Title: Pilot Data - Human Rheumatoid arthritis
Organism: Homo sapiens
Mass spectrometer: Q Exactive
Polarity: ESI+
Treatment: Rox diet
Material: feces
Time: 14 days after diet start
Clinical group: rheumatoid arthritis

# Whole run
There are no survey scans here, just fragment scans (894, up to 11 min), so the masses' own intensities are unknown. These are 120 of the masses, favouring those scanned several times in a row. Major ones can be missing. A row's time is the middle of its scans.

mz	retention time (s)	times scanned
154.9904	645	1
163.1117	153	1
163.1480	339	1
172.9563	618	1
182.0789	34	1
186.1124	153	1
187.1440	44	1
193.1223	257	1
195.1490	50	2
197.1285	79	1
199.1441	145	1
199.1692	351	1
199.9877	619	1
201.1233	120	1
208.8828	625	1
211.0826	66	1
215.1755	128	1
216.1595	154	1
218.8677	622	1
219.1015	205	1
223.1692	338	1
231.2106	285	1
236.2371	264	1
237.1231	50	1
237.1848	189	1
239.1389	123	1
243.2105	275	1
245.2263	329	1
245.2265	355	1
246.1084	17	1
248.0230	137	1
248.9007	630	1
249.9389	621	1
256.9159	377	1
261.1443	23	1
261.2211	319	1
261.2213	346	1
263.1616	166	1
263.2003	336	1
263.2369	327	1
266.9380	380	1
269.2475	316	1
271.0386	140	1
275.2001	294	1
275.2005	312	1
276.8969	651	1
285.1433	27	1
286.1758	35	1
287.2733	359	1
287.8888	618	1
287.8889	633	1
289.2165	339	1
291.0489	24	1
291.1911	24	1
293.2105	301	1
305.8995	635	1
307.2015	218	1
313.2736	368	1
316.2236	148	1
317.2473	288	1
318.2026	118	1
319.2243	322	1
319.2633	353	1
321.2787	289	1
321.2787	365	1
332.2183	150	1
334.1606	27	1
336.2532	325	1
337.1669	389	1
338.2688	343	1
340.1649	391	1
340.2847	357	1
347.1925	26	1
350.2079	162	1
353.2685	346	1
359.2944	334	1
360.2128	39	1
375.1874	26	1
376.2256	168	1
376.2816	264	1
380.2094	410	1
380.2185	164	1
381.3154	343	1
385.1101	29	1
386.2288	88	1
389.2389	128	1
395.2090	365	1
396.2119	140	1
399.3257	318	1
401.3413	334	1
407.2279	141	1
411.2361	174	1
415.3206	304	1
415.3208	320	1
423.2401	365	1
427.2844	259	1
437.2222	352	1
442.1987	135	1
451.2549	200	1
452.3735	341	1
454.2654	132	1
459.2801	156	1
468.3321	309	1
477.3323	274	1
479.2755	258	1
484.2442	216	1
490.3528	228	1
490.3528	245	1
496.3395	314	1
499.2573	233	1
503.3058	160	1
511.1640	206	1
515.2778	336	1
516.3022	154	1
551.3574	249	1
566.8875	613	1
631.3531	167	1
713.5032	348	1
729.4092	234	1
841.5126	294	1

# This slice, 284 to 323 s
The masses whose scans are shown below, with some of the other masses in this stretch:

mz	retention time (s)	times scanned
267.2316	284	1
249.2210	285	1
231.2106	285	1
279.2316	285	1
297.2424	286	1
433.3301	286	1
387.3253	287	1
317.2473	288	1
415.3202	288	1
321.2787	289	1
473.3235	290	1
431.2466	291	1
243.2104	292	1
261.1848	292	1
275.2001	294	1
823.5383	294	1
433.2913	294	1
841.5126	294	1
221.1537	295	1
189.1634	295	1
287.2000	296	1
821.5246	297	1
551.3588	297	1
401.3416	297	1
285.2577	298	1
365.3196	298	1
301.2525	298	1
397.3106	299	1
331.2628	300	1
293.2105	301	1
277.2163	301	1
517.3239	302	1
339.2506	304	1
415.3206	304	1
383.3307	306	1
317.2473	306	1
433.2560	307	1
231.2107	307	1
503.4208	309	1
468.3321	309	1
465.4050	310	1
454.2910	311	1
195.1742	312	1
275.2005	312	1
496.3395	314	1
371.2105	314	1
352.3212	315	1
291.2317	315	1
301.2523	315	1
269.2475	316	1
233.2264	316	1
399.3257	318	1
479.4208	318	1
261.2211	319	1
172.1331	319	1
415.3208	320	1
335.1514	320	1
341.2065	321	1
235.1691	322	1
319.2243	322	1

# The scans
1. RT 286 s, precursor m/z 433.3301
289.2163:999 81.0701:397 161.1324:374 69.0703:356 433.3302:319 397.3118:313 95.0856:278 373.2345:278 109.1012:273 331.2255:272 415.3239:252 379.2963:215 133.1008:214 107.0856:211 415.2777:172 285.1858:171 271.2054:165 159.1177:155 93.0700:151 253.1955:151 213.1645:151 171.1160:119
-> Ion C27H45O4+, likely [M+H]+ of C27H44O4; structure open.
Peaks: 433.3302 precursor | 289.2163 C19H29O2+ | 271.2054 C19H27O+ | 213.1645 C16H21+ | 171.1160 C13H15+ | 161.1324 C12H17+ | 159.1177 C12H15+ | 133.1008 C10H13+ | 109.1012 C8H13+ | 107.0856 C8H11+ | 95.0856 C7H11+ | 93.0700 C7H9+ | 81.0701 C6H9+ | 69.0703 C5H9+
Ranked candidates for C27H44O4 [M+H]+: Gitogenin, CC1CCC2(OC1)OC1CC3C4CCC5CC(O)C(O)CC5(C)C4CCC3(C)C1C2C: 0.20 | Rockogenin, CC1CCC2(OC1)OC1CC3C4CCC5CC(O)CCC5(C)C4CC(O)C3(C)C1C2C: 0.05 | Chlorogenin, CC1CCC2(OC1)OC1CC3C4CC(O)C5CC(O)CCC5(C)C4CCC3(C)C1C2C: 0.04 | 5beta-spirostan-1beta,3alpha-diol, CC1CCC2(OC1)OC1CC3C4CCC5CC(O)CC(O)C5(C)C4CCC3(C)C1C2C: 0.04 | none of these: 0.67

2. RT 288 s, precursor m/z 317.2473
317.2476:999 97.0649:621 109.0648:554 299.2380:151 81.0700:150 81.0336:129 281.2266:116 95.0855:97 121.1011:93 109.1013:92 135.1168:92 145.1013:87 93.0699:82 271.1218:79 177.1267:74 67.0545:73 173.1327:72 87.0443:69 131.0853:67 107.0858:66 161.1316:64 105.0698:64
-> [M+H]+ of C21H32O2; best candidate, uncertain: 20-hydroxypregn-4-en-3-one, CC(O)C1CCC2C3CCC4=CC(=O)CCC4(C)C3CCC12C. Likely class: Steroids and steroid derivatives.
Peaks: 317.2476 precursor | 299.2380 C21H31O+ loss of H2O | 281.2266 C21H29+ loss of 2 H2O | 177.1267 C12H17O+ | 173.1327 C13H17+ | 161.1316 C12H17+ | 145.1013 C11H13+ | 135.1168 C10H15+ | 131.0853 C10H11+ | 121.1011 C9H13+ | 109.1013 C8H13+ | 109.0648 C7H9O+ | 107.0858 C8H11+ | 105.0698 C8H9+ | 97.0649 C6H9O+ | 95.0855 C7H11+ | 93.0699 C7H9+ | 87.0443 C4H7O2+ | 81.0700 C6H9+ | 81.0336 C5H5O+ | 67.0545 C5H7+
Ranked candidates for C21H32O2 [M+H]+: 20-hydroxypregn-4-en-3-one, CC(O)C1CCC2C3CCC4=CC(=O)CCC4(C)C3CCC12C: 0.54 | Calusterone, CC1CC2=CC(=O)CCC2(C)C2CCC3(C)C(CCC3(C)O)C12: 0.07 | CC1CC2=CC(=O)CCC2(C)C2CCC3(C)C(O)CCC3C12C: 0.04 | none of these: 0.35

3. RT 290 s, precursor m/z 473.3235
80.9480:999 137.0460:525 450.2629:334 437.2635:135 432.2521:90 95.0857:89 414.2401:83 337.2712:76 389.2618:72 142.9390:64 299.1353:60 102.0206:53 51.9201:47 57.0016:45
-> Low-mass fragments fit 137.0460 C5H5N4O+, 95.0857 C7H11+.

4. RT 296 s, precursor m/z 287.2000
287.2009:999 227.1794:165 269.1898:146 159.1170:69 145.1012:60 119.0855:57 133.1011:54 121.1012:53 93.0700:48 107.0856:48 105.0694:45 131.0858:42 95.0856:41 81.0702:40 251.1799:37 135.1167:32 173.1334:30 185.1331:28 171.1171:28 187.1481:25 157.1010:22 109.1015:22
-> Ion formula C19H27O2+; adduct and structure open.
Peaks: 287.2009 precursor | 269.1898 C19H25O+ loss of H2O | 251.1799 C19H23+ loss of 2 H2O | 227.1794 C17H23+ loss of C2H4O2 | 187.1481 C14H19+ | 185.1331 C14H17+ | 173.1334 C13H17+ | 171.1171 C13H15+ | 159.1170 C12H15+ | 157.1010 C12H13+ | 145.1012 C11H13+ | 135.1167 C10H15+ | 133.1011 C10H13+ | 131.0858 C10H11+ | 121.1012 C9H13+ | 119.0855 C9H11+ | 109.1015 C8H13+ | 107.0856 C8H11+ | 105.0694 C8H9+ | 95.0856 C7H11+ | 93.0700 C7H9+ | 81.0702 C6H9+

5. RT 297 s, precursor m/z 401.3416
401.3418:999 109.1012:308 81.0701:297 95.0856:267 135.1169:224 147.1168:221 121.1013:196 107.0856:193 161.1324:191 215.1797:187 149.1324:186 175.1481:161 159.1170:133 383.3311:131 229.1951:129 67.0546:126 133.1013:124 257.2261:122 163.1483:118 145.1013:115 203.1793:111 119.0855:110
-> Ion formula C27H45O2+; adduct and structure open. Likely class: Steroids and steroid derivatives.
Peaks: 401.3418 precursor | 383.3311 C27H43O+ loss of H2O | 257.2261 C19H29+ | 229.1951 C17H25+ | 215.1797 C16H23+ | 203.1793 C15H23+ | 175.1481 C13H19+ | 163.1483 C12H19+ | 161.1324 C12H17+ | 159.1170 C12H15+ | 149.1324 C11H17+ | 147.1168 C11H15+ | 145.1013 C11H13+ | 135.1169 C10H15+ | 133.1013 C10H13+ | 121.1013 C9H13+ | 119.0855 C9H11+ | 109.1012 C8H13+ | 107.0856 C8H11+ | 95.0856 C7H11+ | 81.0701 C6H9+ | 67.0546 C5H7+
Ranked candidates for C27H46O3 [M+H-H2O]+: 3beta-Hydroxy-5beta-cholestan-26-oic acid, CC(CCCC(C)C1CCC2C3CCC4CC(O)CCC4(C)C3CCC12C)C(=O)O: 0.26 | CC(CCCC(C)C1CCC2C3CCC4CCCC(O)C4(C)C3CCC12C)C(=O)O: 0.04 | CCC1CC2C3CCC(C(C)CC(C)C(=O)O)C3(C)CCC2C2(C)CCC(O)CC12: 0.03 | none of these: 0.67

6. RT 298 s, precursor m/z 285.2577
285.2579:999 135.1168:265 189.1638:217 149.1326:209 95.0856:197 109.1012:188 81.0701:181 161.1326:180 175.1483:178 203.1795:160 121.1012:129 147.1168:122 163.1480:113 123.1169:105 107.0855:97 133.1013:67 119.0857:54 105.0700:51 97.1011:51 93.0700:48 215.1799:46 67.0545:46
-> Ion formula C21H33+; adduct and structure open. Likely class: Steroids and steroid derivatives.
Peaks: 285.2579 precursor | 215.1799 C16H23+ loss of C5H10 | 203.1795 C15H23+ loss of C6H10 | 189.1638 C14H21+ loss of C7H12 | 175.1483 C13H19+ | 163.1480 C12H19+ | 161.1326 C12H17+ | 149.1326 C11H17+ | 147.1168 C11H15+ | 135.1168 C10H15+ | 133.1013 C10H13+ | 123.1169 C9H15+ | 121.1012 C9H13+ | 119.0857 C9H11+ | 109.1012 C8H13+ | 107.0855 C8H11+ | 105.0700 C8H9+ | 97.1011 C7H13+ | 95.0856 C7H11+ | 93.0700 C7H9+ | 81.0701 C6H9+ | 67.0545 C5H7+
Ranked candidates: pregnanediol, CC(O)C1CCC2C3CCC4CC(O)CCC4(C)C3CCC12C as [M+H-2H2O]+: 0.46 | 5alpha-pregnene-3beta-ol, C=CC1CCC2C3CCC4CC(O)CCC4(C)C3CCC12C as [M+H-H2O]+: 0.04 | none of these: 0.50

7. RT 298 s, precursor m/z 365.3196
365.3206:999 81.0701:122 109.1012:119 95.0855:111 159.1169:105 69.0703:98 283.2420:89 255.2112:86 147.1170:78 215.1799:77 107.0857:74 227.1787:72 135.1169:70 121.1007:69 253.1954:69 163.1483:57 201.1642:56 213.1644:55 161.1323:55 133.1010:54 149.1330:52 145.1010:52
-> Best ion formula, uncertain: C27H41+.
Peaks: 365.3206 precursor | 283.2420 C21H31+ loss of C6H10 | 255.2112 C19H27+ | 253.1954 C19H25+ | 227.1787 C17H23+ | 215.1799 C16H23+ | 213.1644 C16H21+ | 201.1642 C15H21+ | 163.1483 C12H19+ | 161.1323 C12H17+ | 159.1169 C12H15+ | 149.1330 C11H17+ | 147.1170 C11H15+ | 145.1010 C11H13+ | 135.1169 C10H15+ | 133.1010 C10H13+ | 121.1007 C9H13+ | 109.1012 C8H13+ | 107.0857 C8H11+ | 95.0855 C7H11+ | 81.0701 C6H9+ | 69.0703 C5H9+

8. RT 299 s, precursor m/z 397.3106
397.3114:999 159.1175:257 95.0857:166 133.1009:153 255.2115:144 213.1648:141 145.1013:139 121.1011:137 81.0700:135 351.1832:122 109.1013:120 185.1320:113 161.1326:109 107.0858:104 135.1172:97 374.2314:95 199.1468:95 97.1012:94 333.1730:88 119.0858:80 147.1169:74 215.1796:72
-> Ion formula C27H41O2+; adduct and structure open. Likely class: Steroids and steroid derivatives.
Peaks: 397.3114 precursor | 255.2115 C19H27+ | 215.1796 C16H23+ | 213.1648 C16H21+ | 185.1320 C14H17+ | 161.1326 C12H17+ | 159.1175 C12H15+ | 147.1169 C11H15+ | 145.1013 C11H13+ | 135.1172 C10H15+ | 133.1009 C10H13+ | 121.1011 C9H13+ | 119.0858 C9H11+ | 109.1013 C8H13+ | 107.0858 C8H11+ | 97.1012 C7H13+ | 95.0857 C7H11+ | 81.0700 C6H9+

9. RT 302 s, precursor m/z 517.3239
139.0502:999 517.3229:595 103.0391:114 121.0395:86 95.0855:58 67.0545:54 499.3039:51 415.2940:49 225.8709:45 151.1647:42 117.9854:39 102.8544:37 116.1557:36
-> Low-mass fragments fit 139.0502 C6H7N2O2+, 103.0391 C4H7O3+, 95.0855 C7H11+, 67.0545 C5H7+.

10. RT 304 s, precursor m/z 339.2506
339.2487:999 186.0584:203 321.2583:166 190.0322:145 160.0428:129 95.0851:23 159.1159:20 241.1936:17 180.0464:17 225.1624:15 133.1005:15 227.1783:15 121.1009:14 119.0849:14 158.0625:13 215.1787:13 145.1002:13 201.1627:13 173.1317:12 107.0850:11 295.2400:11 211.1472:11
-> Ion formula C18H36NaO4+; adduct and structure open. This scan alone may not settle the call.

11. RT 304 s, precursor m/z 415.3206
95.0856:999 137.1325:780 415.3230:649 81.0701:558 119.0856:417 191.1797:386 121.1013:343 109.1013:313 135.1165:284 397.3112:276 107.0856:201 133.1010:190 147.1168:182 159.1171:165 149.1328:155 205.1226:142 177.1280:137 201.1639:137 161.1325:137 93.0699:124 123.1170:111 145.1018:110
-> Level 3: related to the [M+H-H2O]+ ion of Lithocholic acid, CC(CCC(=O)O)C1CCC2C3CCC4CC(O)CCC4(C)C3CCC12C, with +C3H4O (+56.0262 Da). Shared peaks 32, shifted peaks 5. That gives C27H43O3+. The link is tentative.
Peaks: 415.3230 precursor | 205.1226 C13H17O2+ | 201.1639 C15H21+ | 177.1280 C12H17O+ | 161.1325 C12H17+ | 159.1171 C12H15+ | 149.1328 C11H17+ | 147.1168 C11H15+ | 145.1018 C11H13+ | 137.1325 C10H17+ | 135.1165 C10H15+ | 133.1010 C10H13+ | 123.1170 C9H15+ | 121.1013 C9H13+ | 119.0856 C9H11+ | 109.1013 C8H13+ | 107.0856 C8H11+ | 95.0856 C7H11+ | 93.0699 C7H9+ | 81.0701 C6H9+

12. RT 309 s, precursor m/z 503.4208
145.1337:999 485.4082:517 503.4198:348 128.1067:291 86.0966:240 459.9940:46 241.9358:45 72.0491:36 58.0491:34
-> Ion C31H55N2O3+, likely [M+H]+ of C31H54N2O3; structure open. Likely class: Steroids and steroid derivatives.
Peaks: 503.4198 precursor | 145.1337 C7H17N2O+ | 128.1067 C7H14NO+ | 86.0966 C5H12N+
Ranked candidates for C31H54N2O3 [M+H]+: CC(=O)NCCCCCNC(=O)CCC(C)C1CCC2C3CCC4CC(O)CCC4(C)C3CCC12C (in silico): 0.20 | none of these: 0.80

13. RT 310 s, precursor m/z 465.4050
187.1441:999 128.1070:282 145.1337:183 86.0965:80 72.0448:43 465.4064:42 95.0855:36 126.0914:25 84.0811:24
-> Formula only (level 4): C28H52N2O3, [M+H]+.
Peaks: 465.4064 precursor | 187.1441 C9H19N2O2+ | 145.1337 C7H17N2O+ | 128.1070 C7H14NO+ | 86.0965 C5H12N+ | 72.0448 C3H6NO+

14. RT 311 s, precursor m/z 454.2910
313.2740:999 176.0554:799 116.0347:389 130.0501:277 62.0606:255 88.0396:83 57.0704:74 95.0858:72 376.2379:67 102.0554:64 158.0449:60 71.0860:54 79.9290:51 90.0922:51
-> Fragments are those of a lysophosphatidylethanolamine. Mass fits LPE 16:0, C21H44NO7P, as [M+H]+.
Peaks: 313.2740 C19H37O3+ | 158.0449 C6H8NO4+ | 130.0501 C5H8NO3+ | 116.0347 C4H6NO3+ | 102.0554 C4H8NO2+ | 95.0858 C7H11+ | 90.0922 C4H12NO+ | 88.0396 C3H6NO2+ | 71.0860 C5H11+ | 62.0606 C2H8NO+ | 57.0704 C4H9+

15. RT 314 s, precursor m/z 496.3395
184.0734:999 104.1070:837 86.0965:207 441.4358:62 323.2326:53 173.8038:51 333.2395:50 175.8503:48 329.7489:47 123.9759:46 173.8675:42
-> Lipid: LPC 16:0 (C24H50NO7P, [M+H]+). Branching and the place of the chain on the backbone are not determined.
Peaks: 184.0734 C5H15NO4P+ | 104.1070 C5H14NO+ | 86.0965 C5H12N+

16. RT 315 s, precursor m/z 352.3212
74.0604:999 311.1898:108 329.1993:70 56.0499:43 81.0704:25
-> Ion formula C22H42NO2+; adduct and structure open.
Peaks: 74.0604 C3H8NO+ | 56.0499 C3H6N+

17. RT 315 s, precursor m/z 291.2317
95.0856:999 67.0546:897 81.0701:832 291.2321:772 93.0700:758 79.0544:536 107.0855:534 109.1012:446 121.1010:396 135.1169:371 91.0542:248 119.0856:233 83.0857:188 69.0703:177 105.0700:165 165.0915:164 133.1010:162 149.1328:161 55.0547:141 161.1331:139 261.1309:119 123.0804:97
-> Ion formula C19H31O2+; adduct and structure open.
Peaks: 291.2321 precursor | 165.0915 C10H13O2+ | 161.1331 C12H17+ | 149.1328 C11H17+ | 135.1169 C10H15+ | 133.1010 C10H13+ | 123.0804 C8H11O+ | 121.1010 C9H13+ | 119.0856 C9H11+ | 109.1012 C8H13+ | 107.0855 C8H11+ | 105.0700 C8H9+ | 95.0856 C7H11+ | 93.0700 C7H9+ | 91.0542 C7H7+ | 83.0857 C6H11+ | 81.0701 C6H9+ | 79.0544 C6H7+ | 69.0703 C5H9+ | 67.0546 C5H7+ | 55.0547 C4H7+

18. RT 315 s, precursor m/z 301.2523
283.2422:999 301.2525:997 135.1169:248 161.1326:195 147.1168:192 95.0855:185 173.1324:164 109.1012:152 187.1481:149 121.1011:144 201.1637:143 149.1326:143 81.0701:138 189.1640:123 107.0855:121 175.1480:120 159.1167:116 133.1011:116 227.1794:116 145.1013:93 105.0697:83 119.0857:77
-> Ion formula C21H33O+; adduct and structure open. Likely class: Steroids and steroid derivatives.
Peaks: 301.2525 precursor | 283.2422 C21H31+ loss of H2O | 227.1794 C17H23+ loss of C4H10O | 201.1637 C15H21+ | 189.1640 C14H21+ | 187.1481 C14H19+ | 175.1480 C13H19+ | 173.1324 C13H17+ | 161.1326 C12H17+ | 159.1167 C12H15+ | 149.1326 C11H17+ | 147.1168 C11H15+ | 145.1013 C11H13+ | 135.1169 C10H15+ | 133.1011 C10H13+ | 121.1011 C9H13+ | 119.0857 C9H11+ | 109.1012 C8H13+ | 107.0855 C8H11+ | 105.0697 C8H9+ | 95.0855 C7H11+ | 81.0701 C6H9+

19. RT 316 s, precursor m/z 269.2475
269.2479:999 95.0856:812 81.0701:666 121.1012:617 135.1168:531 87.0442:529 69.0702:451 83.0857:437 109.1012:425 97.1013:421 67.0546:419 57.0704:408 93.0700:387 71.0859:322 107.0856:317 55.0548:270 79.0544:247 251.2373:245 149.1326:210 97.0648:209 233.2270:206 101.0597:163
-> Ion formula C17H33O2+; adduct and structure open.
Peaks: 269.2479 precursor | 251.2373 C17H31O+ loss of H2O | 233.2270 C17H29+ loss of 2 H2O | 135.1168 C10H15+ | 121.1012 C9H13+ | 109.1012 C8H13+ | 107.0856 C8H11+ | 101.0597 C5H9O2+ | 97.1013 C7H13+ | 97.0648 C6H9O+ | 95.0856 C7H11+ | 93.0700 C7H9+ | 87.0442 C4H7O2+ | 83.0857 C6H11+ | 81.0701 C6H9+ | 79.0544 C6H7+ | 71.0859 C5H11+ | 69.0702 C5H9+ | 67.0546 C5H7+ | 57.0704 C4H9+ | 55.0548 C4H7+

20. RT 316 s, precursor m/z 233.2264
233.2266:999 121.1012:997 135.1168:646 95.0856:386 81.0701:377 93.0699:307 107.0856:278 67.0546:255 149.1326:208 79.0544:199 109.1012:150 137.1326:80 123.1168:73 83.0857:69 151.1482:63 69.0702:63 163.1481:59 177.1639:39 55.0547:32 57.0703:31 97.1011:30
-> Ion formula C17H29+; adduct and structure open.
Peaks: 233.2266 precursor | 163.1481 C12H19+ loss of C5H10 | 151.1482 C11H19+ loss of C6H10 | 149.1326 C11H17+ loss of C6H12 | 137.1326 C10H17+ loss of C7H12 | 135.1168 C10H15+ loss of C7H14 | 123.1168 C9H15+ | 121.1012 C9H13+ | 109.1012 C8H13+ | 107.0856 C8H11+ | 95.0856 C7H11+ | 93.0699 C7H9+ | 83.0857 C6H11+ | 81.0701 C6H9+ | 79.0544 C6H7+ | 69.0702 C5H9+ | 67.0546 C5H7+

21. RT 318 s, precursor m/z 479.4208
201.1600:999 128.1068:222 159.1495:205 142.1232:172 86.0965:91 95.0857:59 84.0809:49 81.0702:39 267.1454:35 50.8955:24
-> Ion C29H55N2O3+, likely [M+H]+ of C29H54N2O3; structure open.
Peaks: 201.1600 C10H21N2O2+ | 159.1495 C8H19N2O+ | 142.1232 C8H16NO+ | 128.1068 C7H14NO+ | 95.0857 C7H11+ | 86.0965 C5H12N+ | 84.0809 C5H10N+

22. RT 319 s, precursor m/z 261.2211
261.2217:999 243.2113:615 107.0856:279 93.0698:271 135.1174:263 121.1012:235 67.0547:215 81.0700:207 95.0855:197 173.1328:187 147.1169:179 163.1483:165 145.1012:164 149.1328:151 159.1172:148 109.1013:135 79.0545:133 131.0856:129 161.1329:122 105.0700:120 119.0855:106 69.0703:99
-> Ion formula C18H29O+; adduct and structure open.
Peaks: 261.2217 precursor | 243.2113 C18H27+ loss of H2O | 173.1328 C13H17+ loss of C5H12O | 163.1483 C12H19+ loss of C6H10O | 161.1329 C12H17+ | 159.1172 C12H15+ | 149.1328 C11H17+ | 147.1169 C11H15+ | 145.1012 C11H13+ | 135.1174 C10H15+ | 131.0856 C10H11+ | 121.1012 C9H13+ | 119.0855 C9H11+ | 109.1013 C8H13+ | 107.0856 C8H11+ | 105.0700 C8H9+ | 95.0855 C7H11+ | 93.0698 C7H9+ | 81.0700 C6H9+ | 79.0545 C6H7+ | 69.0703 C5H9+ | 67.0547 C5H7+

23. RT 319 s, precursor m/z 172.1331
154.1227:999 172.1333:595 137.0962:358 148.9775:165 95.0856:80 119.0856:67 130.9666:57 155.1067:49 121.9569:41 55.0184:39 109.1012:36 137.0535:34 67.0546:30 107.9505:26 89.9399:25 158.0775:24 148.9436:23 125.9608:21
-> Neutral formula C9H17NO2 ([M+H]+); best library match gabapentin, SMILES NCC1(CC(=O)O)CCCCC1. Compound class: Carboxylic acids and derivatives.
Peaks: 172.1333 precursor | 155.1067 C9H15O2+ loss of NH3 | 154.1227 C9H16NO+ loss of H2O | 137.0962 C9H13O+ loss of H2O + NH3 | 119.0856 C9H11+ loss of 2 H2O + NH3 | 109.1012 C8H13+ loss of CH5NO2 | 95.0856 C7H11+ loss of C2H7NO2 | 67.0546 C5H7+ | 55.0184 C3H3O+

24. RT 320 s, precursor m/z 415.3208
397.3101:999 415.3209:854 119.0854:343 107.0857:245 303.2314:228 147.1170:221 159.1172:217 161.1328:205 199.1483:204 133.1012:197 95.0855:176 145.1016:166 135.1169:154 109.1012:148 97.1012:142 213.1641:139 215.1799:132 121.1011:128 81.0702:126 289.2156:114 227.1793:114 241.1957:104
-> Ion formula C27H43O3+; adduct and structure open. Likely class: Steroids and steroid derivatives.
Peaks: 415.3209 precursor | 397.3101 C27H41O2+ loss of H2O | 303.2314 C20H31O2+ | 289.2156 C19H29O2+ | 241.1957 C18H25+ | 227.1793 C17H23+ | 215.1799 C16H23+ | 213.1641 C16H21+ | 199.1483 C15H19+ | 161.1328 C12H17+ | 159.1172 C12H15+ | 147.1170 C11H15+ | 145.1016 C11H13+ | 135.1169 C10H15+ | 133.1012 C10H13+ | 121.1011 C9H13+ | 119.0854 C9H11+ | 109.1012 C8H13+ | 107.0857 C8H11+ | 97.1012 C7H13+ | 95.0855 C7H11+ | 81.0702 C6H9+

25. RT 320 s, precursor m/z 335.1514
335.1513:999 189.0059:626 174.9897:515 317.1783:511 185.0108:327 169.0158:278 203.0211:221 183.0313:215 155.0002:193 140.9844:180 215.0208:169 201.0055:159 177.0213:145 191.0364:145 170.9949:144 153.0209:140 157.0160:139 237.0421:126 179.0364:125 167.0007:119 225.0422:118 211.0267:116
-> Reads as nickel adduct ion (NiC16H27N3O+).

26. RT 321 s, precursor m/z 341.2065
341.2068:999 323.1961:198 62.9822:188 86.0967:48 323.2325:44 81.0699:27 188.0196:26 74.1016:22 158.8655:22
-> Neutral losses: H2O to 323.1961. Low-mass fragments fit 86.0967 C5H12N+, 81.0699 C6H9+. Often a marker: 86.0967 (leucine or isoleucine immonium); isomers are possible.

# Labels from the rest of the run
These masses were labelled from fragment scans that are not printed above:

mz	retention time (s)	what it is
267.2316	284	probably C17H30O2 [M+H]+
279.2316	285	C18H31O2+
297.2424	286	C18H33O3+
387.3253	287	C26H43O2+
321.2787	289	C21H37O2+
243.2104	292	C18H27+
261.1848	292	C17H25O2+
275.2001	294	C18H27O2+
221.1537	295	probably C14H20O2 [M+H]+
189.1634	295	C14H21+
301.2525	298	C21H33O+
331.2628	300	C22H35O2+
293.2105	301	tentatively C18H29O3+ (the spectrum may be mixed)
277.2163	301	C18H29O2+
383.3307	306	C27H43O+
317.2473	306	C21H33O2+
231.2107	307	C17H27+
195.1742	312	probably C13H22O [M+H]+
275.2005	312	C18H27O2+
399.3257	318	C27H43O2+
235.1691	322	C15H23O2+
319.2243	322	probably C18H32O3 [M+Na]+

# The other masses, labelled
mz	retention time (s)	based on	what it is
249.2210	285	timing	probably [M+H-H2O]+ of the molecule that gives 267.2316 (C17H30O2)
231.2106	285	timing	probably [M+H-2H2O]+ of the molecule that gives 267.2316 (C17H30O2)
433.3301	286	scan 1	probably C27H44O4 [M+H]+
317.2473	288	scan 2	tentatively 20-hydroxypregn-4-en-3-one, C21H32O2 [M+H]+
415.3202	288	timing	probably [M+H-H2O]+ of the molecule that gives 433.3301 (C27H44O4)
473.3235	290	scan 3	no label
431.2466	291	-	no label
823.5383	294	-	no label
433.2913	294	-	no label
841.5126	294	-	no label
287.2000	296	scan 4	C19H27O2+
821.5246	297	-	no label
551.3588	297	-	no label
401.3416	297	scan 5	C27H45O2+
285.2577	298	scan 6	C21H33+
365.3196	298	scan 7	tentatively C27H41+
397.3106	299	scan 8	C27H41O2+
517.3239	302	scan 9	no label
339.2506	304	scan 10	probably C18H36NaO4+
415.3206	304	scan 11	C27H43O3+
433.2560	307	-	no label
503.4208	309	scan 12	probably C31H54N2O3 [M+H]+
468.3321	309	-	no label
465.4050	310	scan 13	probably C28H52N2O3 [M+H]+
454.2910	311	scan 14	LPE 16:0, C21H44NO7P [M+H]+
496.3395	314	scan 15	LPC 16:0, C24H50NO7P [M+H]+
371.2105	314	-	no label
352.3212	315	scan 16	C22H42NO2+
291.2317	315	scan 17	C19H31O2+
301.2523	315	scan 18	C21H33O+
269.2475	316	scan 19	C17H33O2+
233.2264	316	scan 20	C17H29+
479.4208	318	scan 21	probably C29H54N2O3 [M+H]+
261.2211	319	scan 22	C18H29O+
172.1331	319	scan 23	putatively gabapentin, C9H17NO2 [M+H]+
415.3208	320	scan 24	C27H43O3+
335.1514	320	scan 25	probably a nickel adduct ion
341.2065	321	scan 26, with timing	probably [M+2Na-H]+ of the molecule that gives 319.2243 (C18H32O3)

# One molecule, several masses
- At 284 s, 3 masses probably come from one molecule, C17H30O2: 267.2316 [M+H]+, 249.2210 [M+H-H2O]+ and 231.2106 [M+H-2H2O]+.
- At 286 s, 2 masses probably come from one molecule, C27H44O4: 433.3301 [M+H]+ and 415.3202 [M+H-H2O]+.
- At 322 s, 2 masses probably come from one molecule, C18H32O3: 319.2243 [M+Na]+ and 341.2065 [M+2Na-H]+.